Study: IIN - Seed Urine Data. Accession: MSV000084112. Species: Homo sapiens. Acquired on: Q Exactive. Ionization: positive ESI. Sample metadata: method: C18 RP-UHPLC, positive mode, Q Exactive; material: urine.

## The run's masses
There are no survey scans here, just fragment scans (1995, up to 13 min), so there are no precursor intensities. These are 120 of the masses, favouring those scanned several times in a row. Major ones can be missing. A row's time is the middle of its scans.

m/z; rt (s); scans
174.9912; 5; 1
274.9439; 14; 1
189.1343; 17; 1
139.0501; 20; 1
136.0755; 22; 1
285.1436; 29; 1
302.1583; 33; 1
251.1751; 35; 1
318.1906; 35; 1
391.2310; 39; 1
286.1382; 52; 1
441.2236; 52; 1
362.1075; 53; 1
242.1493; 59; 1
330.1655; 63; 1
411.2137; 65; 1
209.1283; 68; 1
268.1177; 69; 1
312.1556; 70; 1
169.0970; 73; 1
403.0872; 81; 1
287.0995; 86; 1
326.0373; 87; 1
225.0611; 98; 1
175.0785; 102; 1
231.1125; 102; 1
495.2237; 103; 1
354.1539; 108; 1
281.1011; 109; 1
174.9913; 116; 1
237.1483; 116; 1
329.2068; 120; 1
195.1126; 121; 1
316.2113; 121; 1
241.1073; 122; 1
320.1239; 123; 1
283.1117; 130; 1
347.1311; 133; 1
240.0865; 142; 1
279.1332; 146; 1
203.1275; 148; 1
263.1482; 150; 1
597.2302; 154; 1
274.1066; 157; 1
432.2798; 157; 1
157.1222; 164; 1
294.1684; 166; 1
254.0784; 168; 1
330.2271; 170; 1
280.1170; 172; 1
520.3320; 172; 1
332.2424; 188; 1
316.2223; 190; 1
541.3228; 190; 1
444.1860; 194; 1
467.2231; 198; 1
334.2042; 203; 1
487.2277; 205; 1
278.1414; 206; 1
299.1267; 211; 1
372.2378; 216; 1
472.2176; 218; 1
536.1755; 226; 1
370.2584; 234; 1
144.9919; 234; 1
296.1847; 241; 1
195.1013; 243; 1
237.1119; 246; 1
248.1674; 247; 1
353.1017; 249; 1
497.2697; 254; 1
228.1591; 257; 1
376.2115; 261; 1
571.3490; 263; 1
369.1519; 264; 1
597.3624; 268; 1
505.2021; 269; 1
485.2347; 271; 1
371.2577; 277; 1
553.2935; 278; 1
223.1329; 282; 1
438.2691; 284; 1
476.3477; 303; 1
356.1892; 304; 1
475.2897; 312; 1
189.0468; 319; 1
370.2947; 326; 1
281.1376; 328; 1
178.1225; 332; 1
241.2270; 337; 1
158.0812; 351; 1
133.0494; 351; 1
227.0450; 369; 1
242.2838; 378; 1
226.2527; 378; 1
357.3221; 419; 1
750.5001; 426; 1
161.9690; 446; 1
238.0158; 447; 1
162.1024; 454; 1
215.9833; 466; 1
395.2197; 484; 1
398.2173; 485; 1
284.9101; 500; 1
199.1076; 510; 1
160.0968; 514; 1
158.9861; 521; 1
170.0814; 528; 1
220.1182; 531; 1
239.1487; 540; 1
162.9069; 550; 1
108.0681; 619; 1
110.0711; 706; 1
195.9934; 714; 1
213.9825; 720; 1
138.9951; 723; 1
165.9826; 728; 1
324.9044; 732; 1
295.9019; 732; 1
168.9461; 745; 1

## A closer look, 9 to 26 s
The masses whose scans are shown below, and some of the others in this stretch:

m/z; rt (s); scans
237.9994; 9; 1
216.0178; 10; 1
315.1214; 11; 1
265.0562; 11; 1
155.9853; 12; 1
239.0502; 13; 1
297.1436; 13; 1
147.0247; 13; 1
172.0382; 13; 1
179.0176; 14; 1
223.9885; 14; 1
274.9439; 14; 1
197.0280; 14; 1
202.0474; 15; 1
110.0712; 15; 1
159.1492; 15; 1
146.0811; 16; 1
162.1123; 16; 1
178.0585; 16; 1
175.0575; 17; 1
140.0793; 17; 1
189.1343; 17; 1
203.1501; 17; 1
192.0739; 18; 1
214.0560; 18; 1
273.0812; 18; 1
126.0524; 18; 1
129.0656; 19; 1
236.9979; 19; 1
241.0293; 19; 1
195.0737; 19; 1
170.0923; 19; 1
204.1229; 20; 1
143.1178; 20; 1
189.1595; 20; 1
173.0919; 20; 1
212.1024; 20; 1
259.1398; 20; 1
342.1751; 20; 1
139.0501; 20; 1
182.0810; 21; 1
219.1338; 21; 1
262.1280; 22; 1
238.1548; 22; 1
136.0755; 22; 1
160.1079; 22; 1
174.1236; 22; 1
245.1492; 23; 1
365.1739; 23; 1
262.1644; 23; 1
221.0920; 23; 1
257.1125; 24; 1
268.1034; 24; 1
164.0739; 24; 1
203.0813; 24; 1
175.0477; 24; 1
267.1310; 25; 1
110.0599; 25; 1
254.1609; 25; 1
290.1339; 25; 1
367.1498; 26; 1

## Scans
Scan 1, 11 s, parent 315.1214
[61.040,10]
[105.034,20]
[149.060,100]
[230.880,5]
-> [M+H]+ of C18H18O5; best candidate, uncertain: Diethylene glycol dibenzoate, O=C(OCCOCCOC(=O)c1ccccc1)c1ccccc1. A better scan would help confirm this.
Possible structures for C18H18O5 [M+H]+ (probability): Diethylene glycol dibenzoate, O=C(OCCOCCOC(=O)c1ccccc1)c1ccccc1 53% | something else 47%
Annotated peaks: 105.034 C7H5O+ | 149.060 C9H9O2+

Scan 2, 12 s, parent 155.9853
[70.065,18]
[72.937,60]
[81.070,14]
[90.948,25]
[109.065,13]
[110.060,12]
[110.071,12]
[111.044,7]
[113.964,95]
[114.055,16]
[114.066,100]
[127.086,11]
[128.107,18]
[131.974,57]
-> Likely iron adduct ion: FeC3H6N3O+.

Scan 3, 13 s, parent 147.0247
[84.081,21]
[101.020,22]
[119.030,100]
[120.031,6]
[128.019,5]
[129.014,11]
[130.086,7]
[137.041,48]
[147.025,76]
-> Likely magnesium adduct ion: MgC2H7N2O4+.

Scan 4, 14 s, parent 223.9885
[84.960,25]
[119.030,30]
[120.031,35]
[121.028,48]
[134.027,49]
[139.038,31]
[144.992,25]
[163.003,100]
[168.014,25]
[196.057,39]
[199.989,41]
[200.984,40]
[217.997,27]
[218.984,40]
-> Reads as inorganic or metal-containing ion. A better scan would help confirm this.

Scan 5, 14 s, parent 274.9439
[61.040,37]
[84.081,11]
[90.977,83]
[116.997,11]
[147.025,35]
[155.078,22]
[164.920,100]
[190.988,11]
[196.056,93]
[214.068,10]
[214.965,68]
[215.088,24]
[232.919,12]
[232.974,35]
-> No confident formula. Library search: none.

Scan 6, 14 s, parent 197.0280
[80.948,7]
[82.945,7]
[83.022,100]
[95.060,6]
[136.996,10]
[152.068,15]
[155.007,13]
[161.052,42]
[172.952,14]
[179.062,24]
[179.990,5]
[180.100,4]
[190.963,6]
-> Mass differences fit HCl to 161.052. No confident formula. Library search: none.

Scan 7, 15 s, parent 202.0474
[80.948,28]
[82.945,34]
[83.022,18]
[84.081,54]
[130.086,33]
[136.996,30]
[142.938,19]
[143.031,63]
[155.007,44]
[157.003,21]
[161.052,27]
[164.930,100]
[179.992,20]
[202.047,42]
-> The ion is C9H9NNaO3+. This ion alone may not settle the call. Some main peaks are unassigned, so the spectrum may be mixed.

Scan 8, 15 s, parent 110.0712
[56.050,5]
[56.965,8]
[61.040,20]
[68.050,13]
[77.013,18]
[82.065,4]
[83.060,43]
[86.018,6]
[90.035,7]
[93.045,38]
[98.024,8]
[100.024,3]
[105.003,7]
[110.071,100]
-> Ion C5H8N3+, likely [M+H]+ of C5H7N3; structure open.
Annotated peaks: 56.050 C3H6N+ loss of C2H2N2 | 68.050 C4H6N+ loss of CH2N2 | 83.060 C4H7N2+ loss of HCN | 93.045 C5H5N2+ loss of NH3 | 110.071 C5H8N3+ (precursor)

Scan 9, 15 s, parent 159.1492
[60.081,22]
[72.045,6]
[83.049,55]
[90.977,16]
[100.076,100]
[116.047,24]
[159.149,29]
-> The ion is C8H19N2O+.
Possible structures for C8H19N2O [M]+ (probability): (5-amino-5-oxopentyl)-trimethylazanium, C[N+](C)(C)CCCCC(N)=O 16% | CC(CC(N)=O)C[N+](C)(C)C (in silico) 15% | (5-amino-5-oxopentan-2-yl)-trimethylazanium, CC(CCC(N)=O)[N+](C)(C)C 9% | something else 60%
Annotated peaks: 60.081 C3H10N+ loss of C5H9NO | 72.045 C3H6NO+ loss of C5H13N | 83.049 C5H7O+ | 100.076 C5H10NO+ loss of C3H9N | 159.149 C8H19N2O+ (precursor)

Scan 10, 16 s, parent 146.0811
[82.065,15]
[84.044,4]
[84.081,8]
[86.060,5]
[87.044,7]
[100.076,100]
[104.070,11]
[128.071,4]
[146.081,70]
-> Ion C6H12NO3+, likely [M+H]+ of C6H11NO3; structure open. Likely class: Carboxylic acids and derivatives.
Possible structures for C6H11NO3 [M+H]+ (probability): CN1CC(O)CC1C(=O)O 11% | O=C(O)C1CCC(O)CN1 3% | something else 86%
Annotated peaks: 82.065 C5H8N+ loss of CH2O2 + H2O | 84.044 C4H6NO+ loss of C2H6O2 | 84.081 C5H10N+ loss of CH2O3 | 86.060 C4H8NO+ loss of C2H4O2 | 87.044 C4H7O2+ loss of C2H5NO | 100.076 C5H10NO+ loss of CH2O2 | 104.070 C4H10NO2+ loss of C2H2O | 128.071 C6H10NO2+ loss of H2O | 146.081 C6H12NO3+ (precursor)

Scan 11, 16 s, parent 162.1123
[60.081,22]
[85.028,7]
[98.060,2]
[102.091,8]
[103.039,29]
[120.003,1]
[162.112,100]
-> The ion is C7H16NO3+.
Annotated peaks: 60.081 C3H10N+ | 85.028 C4H5O2+ | 98.060 C5H8NO+ | 102.091 C5H12NO+ loss of C2H4O2 | 103.039 C4H7O3+ loss of C3H9N | 162.112 C7H16NO3+ (precursor)

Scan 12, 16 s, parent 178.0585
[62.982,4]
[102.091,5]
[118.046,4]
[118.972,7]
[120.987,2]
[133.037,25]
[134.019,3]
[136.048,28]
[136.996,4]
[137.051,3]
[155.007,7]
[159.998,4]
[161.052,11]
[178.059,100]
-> [M+Na]+ of C6H9N3O2, probably histidine, NC(Cc1c[nH]cn1)C(=O)O. Likely class: Carboxylic acids and derivatives.
Possible structures for C6H9N3O2 [M+Na]+ (probability): histidine, NC(Cc1c[nH]cn1)C(=O)O 78% | NC(Cc1cn2n1C2)C(=O)O 3% | something else 19%
Annotated peaks: 133.037 C5H6N2NaO+ loss of CH3NO | 136.048 C4H7N3NaO+ loss of C2H2O | 178.059 C6H9N3NaO2+ (precursor)

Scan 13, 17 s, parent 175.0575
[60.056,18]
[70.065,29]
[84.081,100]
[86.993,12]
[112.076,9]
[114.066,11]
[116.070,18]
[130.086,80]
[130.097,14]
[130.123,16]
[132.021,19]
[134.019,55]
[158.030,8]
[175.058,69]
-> By mass alone: 114.066 C4H8N3O+, 70.065 C4H8N+. Possible markers: 70.065 (proline immonium). No confident formula. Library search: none.

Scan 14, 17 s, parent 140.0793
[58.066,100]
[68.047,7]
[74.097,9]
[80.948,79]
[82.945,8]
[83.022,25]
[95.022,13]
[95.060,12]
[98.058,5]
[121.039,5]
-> Ion C4H11N3NaO+, likely [M+Na]+ of C4H11N3O; structure open.
Possible structures for C4H11N3O [M+Na]+ (probability): [(ethylamino)methyl]urea, CCNCNC(N)=O 13% | 2,3-diaminobutanamide, CC(N)C(N)C(N)=O 10% | something else 77%
Annotated peaks: 58.066 C3H8N+ loss of CH3N2NaO | 68.047 C2H7NNa+ loss of C2H4N2O | 95.022 C2H4N2NaO+ loss of C2H7N | 98.058 C3H9NNaO+ loss of CH2N2

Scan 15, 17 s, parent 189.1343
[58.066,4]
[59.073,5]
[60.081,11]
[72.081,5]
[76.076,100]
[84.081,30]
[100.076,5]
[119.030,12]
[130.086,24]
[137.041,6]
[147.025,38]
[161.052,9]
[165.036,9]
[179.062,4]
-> Ion formula probably C7H17N4O2+.
Annotated peaks: 58.066 C3H8N+ | 60.081 C3H10N+ | 72.081 C4H10N+ | 76.076 C3H10NO+ | 84.081 C5H10N+ | 100.076 C5H10NO+ loss of C2H7N3O | 130.086 C6H12NO2+ loss of CH5N3

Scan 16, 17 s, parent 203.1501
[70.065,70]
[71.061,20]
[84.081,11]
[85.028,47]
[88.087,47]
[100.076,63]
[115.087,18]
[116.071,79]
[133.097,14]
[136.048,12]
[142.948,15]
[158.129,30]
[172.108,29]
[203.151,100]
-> Ion C8H19N4O2+, likely [M+H]+ of C8H18N4O2; structure open. Likely class: Carboxylic acids and derivatives.
Possible structures for C8H18N4O2 [M+H]+ (probability): Symmetric dimethylarginine, CN=C(NC)NCCCC(N)C(=O)O 42% | something else 58%
Annotated peaks: 70.065 C4H8N+ | 71.061 C3H7N2+ | 84.081 C5H10N+ | 85.028 C4H5O2+ | 88.087 C3H10N3+ | 100.076 C5H10NO+ | 115.087 C5H11N2O+ loss of C3H8N2O | 116.071 C5H10NO2+ loss of C3H9N3 | 133.097 C5H13N2O2+ loss of C3H6N2 | 158.129 C7H16N3O+ loss of CH3NO | 172.108 C7H14N3O2+ loss of CH5N | 203.151 C8H19N4O2+ (precursor)

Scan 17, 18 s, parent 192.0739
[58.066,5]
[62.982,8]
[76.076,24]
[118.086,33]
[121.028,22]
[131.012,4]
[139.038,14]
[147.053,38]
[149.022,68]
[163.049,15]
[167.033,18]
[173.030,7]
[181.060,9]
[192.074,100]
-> The ion is C7H11N3NaO2+.

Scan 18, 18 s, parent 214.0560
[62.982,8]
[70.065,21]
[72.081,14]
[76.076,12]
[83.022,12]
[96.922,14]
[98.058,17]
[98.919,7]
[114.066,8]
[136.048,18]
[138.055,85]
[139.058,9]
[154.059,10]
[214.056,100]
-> By mass alone: 114.066 C4H8N3O+. No confident formula. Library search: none.

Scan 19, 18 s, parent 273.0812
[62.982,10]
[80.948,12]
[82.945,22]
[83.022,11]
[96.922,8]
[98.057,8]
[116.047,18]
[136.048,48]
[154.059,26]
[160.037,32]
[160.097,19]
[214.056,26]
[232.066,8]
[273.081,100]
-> No confident formula. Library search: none.

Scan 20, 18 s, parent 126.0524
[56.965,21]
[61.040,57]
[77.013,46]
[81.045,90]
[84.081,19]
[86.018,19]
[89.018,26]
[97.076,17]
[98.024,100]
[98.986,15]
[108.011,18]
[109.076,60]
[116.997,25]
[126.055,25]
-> Ion C6H8NO2+, likely [M+H]+ of C6H7NO2; structure open. Some main peaks are unassigned, so the spectrum may be mixed.

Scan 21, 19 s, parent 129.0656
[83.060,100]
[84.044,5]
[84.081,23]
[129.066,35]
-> The ion is C5H9N2O2+. Likely class: Carboxylic acids and derivatives.
Annotated peaks: 83.060 C4H7N2+ loss of CH2O2 | 84.044 C4H6NO+ loss of CH3NO | 129.066 C5H9N2O2+ (precursor)

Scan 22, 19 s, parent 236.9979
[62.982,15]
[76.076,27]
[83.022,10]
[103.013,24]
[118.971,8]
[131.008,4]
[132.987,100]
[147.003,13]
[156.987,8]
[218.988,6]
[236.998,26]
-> Reads as inorganic or metal-containing ion. A better scan would help confirm this.

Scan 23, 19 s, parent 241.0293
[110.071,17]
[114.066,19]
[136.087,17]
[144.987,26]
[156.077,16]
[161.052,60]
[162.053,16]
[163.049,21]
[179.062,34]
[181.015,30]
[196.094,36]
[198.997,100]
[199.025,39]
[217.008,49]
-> No confident formula. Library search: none.

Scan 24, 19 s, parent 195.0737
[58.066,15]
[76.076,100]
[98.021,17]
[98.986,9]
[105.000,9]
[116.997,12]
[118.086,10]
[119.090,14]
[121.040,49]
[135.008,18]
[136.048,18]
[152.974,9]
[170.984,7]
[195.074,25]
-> Ion C7H12N2NaO3+, likely [M+Na]+ of C7H12N2O3; structure open.
Annotated peaks: 58.066 C3H8N+ | 76.076 C3H10NO+ | 98.021 C2H5NNaO2+ loss of C5H7NO | 118.086 C5H12NO2+ loss of C2NNaO | 121.040 C6H5N2O+ | 195.074 C7H12N2NaO3+ (precursor)

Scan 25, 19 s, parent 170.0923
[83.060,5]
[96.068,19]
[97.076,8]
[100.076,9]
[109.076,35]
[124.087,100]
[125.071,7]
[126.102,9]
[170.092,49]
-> The ion is C7H12N3O2+. Likely class: Carboxylic acids and derivatives.
Annotated peaks: 83.060 C4H7N2+ loss of C3H5NO2 | 97.076 C5H9N2+ loss of C2H3NO2 | 100.076 C5H10NO+ loss of C2H2N2O | 109.076 C6H9N2+ loss of CH3NO2 | 124.087 C6H10N3+ loss of CH2O2 | 125.071 C6H9N2O+ loss of CH3NO | 126.102 C6H12N3+ loss of CO2 | 170.092 C7H12N3O2+ (precursor)

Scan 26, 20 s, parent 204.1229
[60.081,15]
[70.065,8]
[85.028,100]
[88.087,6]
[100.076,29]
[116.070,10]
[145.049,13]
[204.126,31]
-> The ion is C9H18NO4+.
Annotated peaks: 60.081 C3H10N+ | 70.065 C4H8N+ | 85.028 C4H5O2+ | 100.076 C5H10NO+ | 116.070 C5H10NO2+ loss of C4H8O2 | 145.049 C6H9O4+ loss of C3H9N

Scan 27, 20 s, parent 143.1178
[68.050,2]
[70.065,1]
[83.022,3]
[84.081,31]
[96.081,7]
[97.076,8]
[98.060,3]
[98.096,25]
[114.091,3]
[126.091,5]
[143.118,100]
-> The ion is C7H15N2O+. May be an in-source fragment.
Annotated peaks: 68.050 C4H6N+ loss of C3H9NO | 70.065 C4H8N+ loss of C3H7NO | 84.081 C5H10N+ loss of C2H5NO | 96.081 C6H10N+ loss of CH5NO | 97.076 C5H9N2+ loss of C2H6O | 98.060 C5H8NO+ loss of C2H7N | 98.096 C6H12N+ loss of CH3NO | 114.091 C6H12NO+ loss of CH3N | 126.091 C7H12NO+ loss of NH3 | 143.118 C7H15N2O+ (precursor)

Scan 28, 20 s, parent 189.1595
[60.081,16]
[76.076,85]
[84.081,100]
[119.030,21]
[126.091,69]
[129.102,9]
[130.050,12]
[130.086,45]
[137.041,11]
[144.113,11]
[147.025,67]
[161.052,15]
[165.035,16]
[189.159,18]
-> The ion is C9H21N2O2+.
Annotated peaks: 60.081 C3H10N+ | 76.076 C3H10NO+ | 84.081 C5H10N+ | 126.091 C7H12NO+ | 129.102 C6H13N2O+ loss of C3H8O | 130.086 C6H12NO2+ loss of C3H9N | 189.159 C9H21N2O2+ (precursor)

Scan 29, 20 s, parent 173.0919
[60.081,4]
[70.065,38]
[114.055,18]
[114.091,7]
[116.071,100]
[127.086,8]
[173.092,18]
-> Appears at about the same time as scan 24, and the two masses fit one molecule, C7H12N2O3, as [M+Na]+ there and [M+H]+ here. Likely Glycyl-L-proline, NCC(=O)N1CCCC1C(=O)O or a close isomer (C7H12N2O3, [M+H]+). Likely class: Carboxylic acids and derivatives.
Annotated peaks: 60.081 C3H10N+ | 70.065 C4H8N+ | 114.055 C5H8NO2+ loss of C2H5NO | 114.091 C6H12NO+ loss of CHNO2 | 116.071 C5H10NO2+ loss of C2H3NO | 127.086 C6H11N2O+ loss of CH2O2 | 173.092 C7H13N2O3+ (precursor)

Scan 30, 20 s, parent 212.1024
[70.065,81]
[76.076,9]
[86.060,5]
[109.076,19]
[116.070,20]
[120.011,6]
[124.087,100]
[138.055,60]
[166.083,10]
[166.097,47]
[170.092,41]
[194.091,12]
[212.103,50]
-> Ion C9H14N3O3+, likely [M+H]+ of C9H13N3O3; structure open. Likely class: Carboxylic acids and derivatives.
Possible structures for C9H13N3O3 [M+H]+ (probability): N-Acetyl-1-methyl-histidine, CC(=O)NC(Cc1cn(C)cn1)C(=O)O 7% | N-Acetyl-3-methylhistidine, CC(=O)NC(Cc1cncn1C)C(=O)O 5% | something else 88%
Annotated peaks: 70.065 C4H8N+ | 76.076 C3H10NO+ | 86.060 C4H8NO+ | 109.076 C6H9N2+ | 116.070 C5H10NO2+ loss of C4H4N2O | 124.087 C6H10N3+ loss of C3H4O3 | 138.055 C7H8NO2+ loss of C2H6N2O | 166.097 C8H12N3O+ loss of CH2O2 | 170.092 C7H12N3O2+ loss of C2H2O | 194.091 C9H12N3O2+ loss of H2O | 212.103 C9H14N3O3+ (precursor)

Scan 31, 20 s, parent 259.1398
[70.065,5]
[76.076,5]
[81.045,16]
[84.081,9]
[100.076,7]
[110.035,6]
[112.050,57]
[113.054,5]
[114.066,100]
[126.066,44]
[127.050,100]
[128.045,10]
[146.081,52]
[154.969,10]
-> Ion C10H19N4O4+, likely [M+H]+ of C10H18N4O4; structure open.
Annotated peaks: 70.065 C4H8N+ | 76.076 C3H10NO+ | 81.045 C4H5N2+ | 84.081 C5H10N+ | 100.076 C5H10NO+ | 110.035 C4H4N3O+ | 112.050 C4H6N3O+ | 114.066 C4H8N3O+ | 126.066 C5H8N3O+ | 127.050 C5H7N2O2+ | 128.045 C4H6N3O2+ | 146.081 C6H12NO3+

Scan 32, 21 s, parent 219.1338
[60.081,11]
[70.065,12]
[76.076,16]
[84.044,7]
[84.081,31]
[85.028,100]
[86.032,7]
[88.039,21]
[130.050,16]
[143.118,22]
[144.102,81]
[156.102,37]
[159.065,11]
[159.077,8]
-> Ion C9H19N2O4+, likely [M+H]+ of C9H18N2O4; structure open.
Possible structures for C9H18N2O4 [M+H]+ (probability): [2-(2-aminoacetyl)oxy-3-carboxypropyl]-trimethylazanium, C[N+](C)(C)CC(CC(=O)[O-])OC(=O)CN (in silico) 13% | something else 87%
Annotated peaks: 60.081 C3H10N+ | 70.065 C4H8N+ | 76.076 C3H10NO+ | 84.044 C4H6NO+ | 84.081 C5H10N+ | 85.028 C4H5O2+ | 88.039 C3H6NO2+ | 130.050 C5H8NO3+ loss of C4H11NO | 143.118 C7H15N2O+ loss of C2H4O3 | 144.102 C7H14NO2+ loss of C2H5NO2 | 156.102 C8H14NO2+ loss of CH5NO2 | 159.065 C7H11O4+ loss of C2H8N2 | 159.077 C6H11N2O3+ loss of C3H8O

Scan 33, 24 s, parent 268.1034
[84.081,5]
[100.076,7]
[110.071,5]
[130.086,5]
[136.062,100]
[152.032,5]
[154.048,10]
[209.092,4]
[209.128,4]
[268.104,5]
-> Tentatively Adenosine, Nc1ncnc2c1ncn2C1OC(CO)C(O)C1O or a related isomer (C10H13N5O4, [M+H]+).
Possible structures for C10H13N5O4 [M+H]+ (probability): Adenosine, Nc1ncnc2c1ncn2C1OC(CO)C(O)C1O 40% | something else 60%
Annotated peaks: 84.081 C5H10N+ | 100.076 C5H10NO+ | 110.071 C5H8N3+ | 130.086 C6H12NO2+ | 136.062 C5H6N5+ | 154.048 C5H6N4O2+• | 268.104 C10H14N5O4+ (precursor)

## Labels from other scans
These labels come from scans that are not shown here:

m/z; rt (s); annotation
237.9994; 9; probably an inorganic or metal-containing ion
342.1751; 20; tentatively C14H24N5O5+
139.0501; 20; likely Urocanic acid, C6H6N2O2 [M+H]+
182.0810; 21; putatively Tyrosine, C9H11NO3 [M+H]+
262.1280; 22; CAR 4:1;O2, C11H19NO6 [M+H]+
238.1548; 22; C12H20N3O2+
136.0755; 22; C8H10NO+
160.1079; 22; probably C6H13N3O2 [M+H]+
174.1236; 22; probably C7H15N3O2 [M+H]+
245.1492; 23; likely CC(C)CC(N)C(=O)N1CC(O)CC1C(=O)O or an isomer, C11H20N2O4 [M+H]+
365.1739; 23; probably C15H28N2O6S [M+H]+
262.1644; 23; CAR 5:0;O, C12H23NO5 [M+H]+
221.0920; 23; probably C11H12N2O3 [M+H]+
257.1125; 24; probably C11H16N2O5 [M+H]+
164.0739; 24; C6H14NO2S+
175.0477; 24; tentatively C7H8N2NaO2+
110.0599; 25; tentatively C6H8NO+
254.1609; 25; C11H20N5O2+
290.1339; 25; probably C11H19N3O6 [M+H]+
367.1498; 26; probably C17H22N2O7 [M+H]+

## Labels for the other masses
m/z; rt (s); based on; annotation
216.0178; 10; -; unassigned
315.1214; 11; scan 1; tentatively Diethylene glycol dibenzoate, C18H18O5 [M+H]+, usually a lab contaminant
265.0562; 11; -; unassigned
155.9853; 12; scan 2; probably an iron adduct ion
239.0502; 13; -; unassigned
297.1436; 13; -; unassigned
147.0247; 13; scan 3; probably a magnesium adduct ion
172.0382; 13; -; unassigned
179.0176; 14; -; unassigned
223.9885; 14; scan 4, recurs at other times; probably an inorganic or metal-containing ion (perhaps background, or a peak's tail)
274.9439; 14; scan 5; unassigned
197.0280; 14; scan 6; unassigned
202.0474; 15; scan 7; probably C9H9NNaO3+ (the spectrum may be mixed)
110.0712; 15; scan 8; probably C5H7N3 [M+H]+
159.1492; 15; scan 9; C8H19N2O+
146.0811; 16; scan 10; probably C6H11NO3 [M+H]+
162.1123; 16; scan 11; C7H16NO3+
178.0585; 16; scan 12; likely histidine, C6H9N3O2 [M+Na]+
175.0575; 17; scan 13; unassigned
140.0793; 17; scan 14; probably C4H11N3O [M+Na]+
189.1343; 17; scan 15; tentatively C7H17N4O2+
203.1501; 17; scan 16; probably C8H18N4O2 [M+H]+
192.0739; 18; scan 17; probably C7H11N3NaO2+
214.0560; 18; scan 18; unassigned
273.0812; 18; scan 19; unassigned
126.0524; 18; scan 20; probably C6H7NO2 [M+H]+ (the spectrum may be mixed)
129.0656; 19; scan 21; C5H9N2O2+
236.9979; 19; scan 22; probably an inorganic or metal-containing ion
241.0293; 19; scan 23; unassigned
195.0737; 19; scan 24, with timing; probably [M+Na]+ of the molecule that gives 173.0919 (likely Glycyl-L-proline or an isomer)
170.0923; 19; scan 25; C7H12N3O2+
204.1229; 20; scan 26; C9H18NO4+
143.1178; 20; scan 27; C7H15N2O+
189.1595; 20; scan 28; C9H21N2O2+
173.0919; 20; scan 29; likely Glycyl-L-proline or an isomer, C7H12N2O3 [M+H]+
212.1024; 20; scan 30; probably C9H13N3O3 [M+H]+
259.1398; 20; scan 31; probably C10H18N4O4 [M+H]+
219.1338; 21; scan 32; probably C9H18N2O4 [M+H]+
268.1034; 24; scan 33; tentatively Adenosine or an isomer, C10H13N5O4 [M+H]+
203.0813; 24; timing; probably [M+H-H2O]+ of the molecule that gives 221.0920 (C11H12N2O3)
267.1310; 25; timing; probably [M+Na]+ of the molecule that gives 245.1492 (likely CC(C)CC(N)C(=O)N1CC(O)CC1C(=O)O or an isomer)

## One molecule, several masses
- At 20 s, 2 masses probably come from one molecule, likely Glycyl-L-proline or an isomer (C7H12N2O3): 173.0919 [M+H]+ and 195.0737 [M+Na]+.
- At 23 s, 2 masses probably come from one molecule, likely CC(C)CC(N)C(=O)N1CC(O)CC1C(=O)O or an isomer (C11H20N2O4): 245.1492 [M+H]+ and 267.1310 [M+Na]+.
- At 23 s, 2 masses probably come from one molecule, C11H12N2O3: 221.0920 [M+H]+ and 203.0813 [M+H-H2O]+.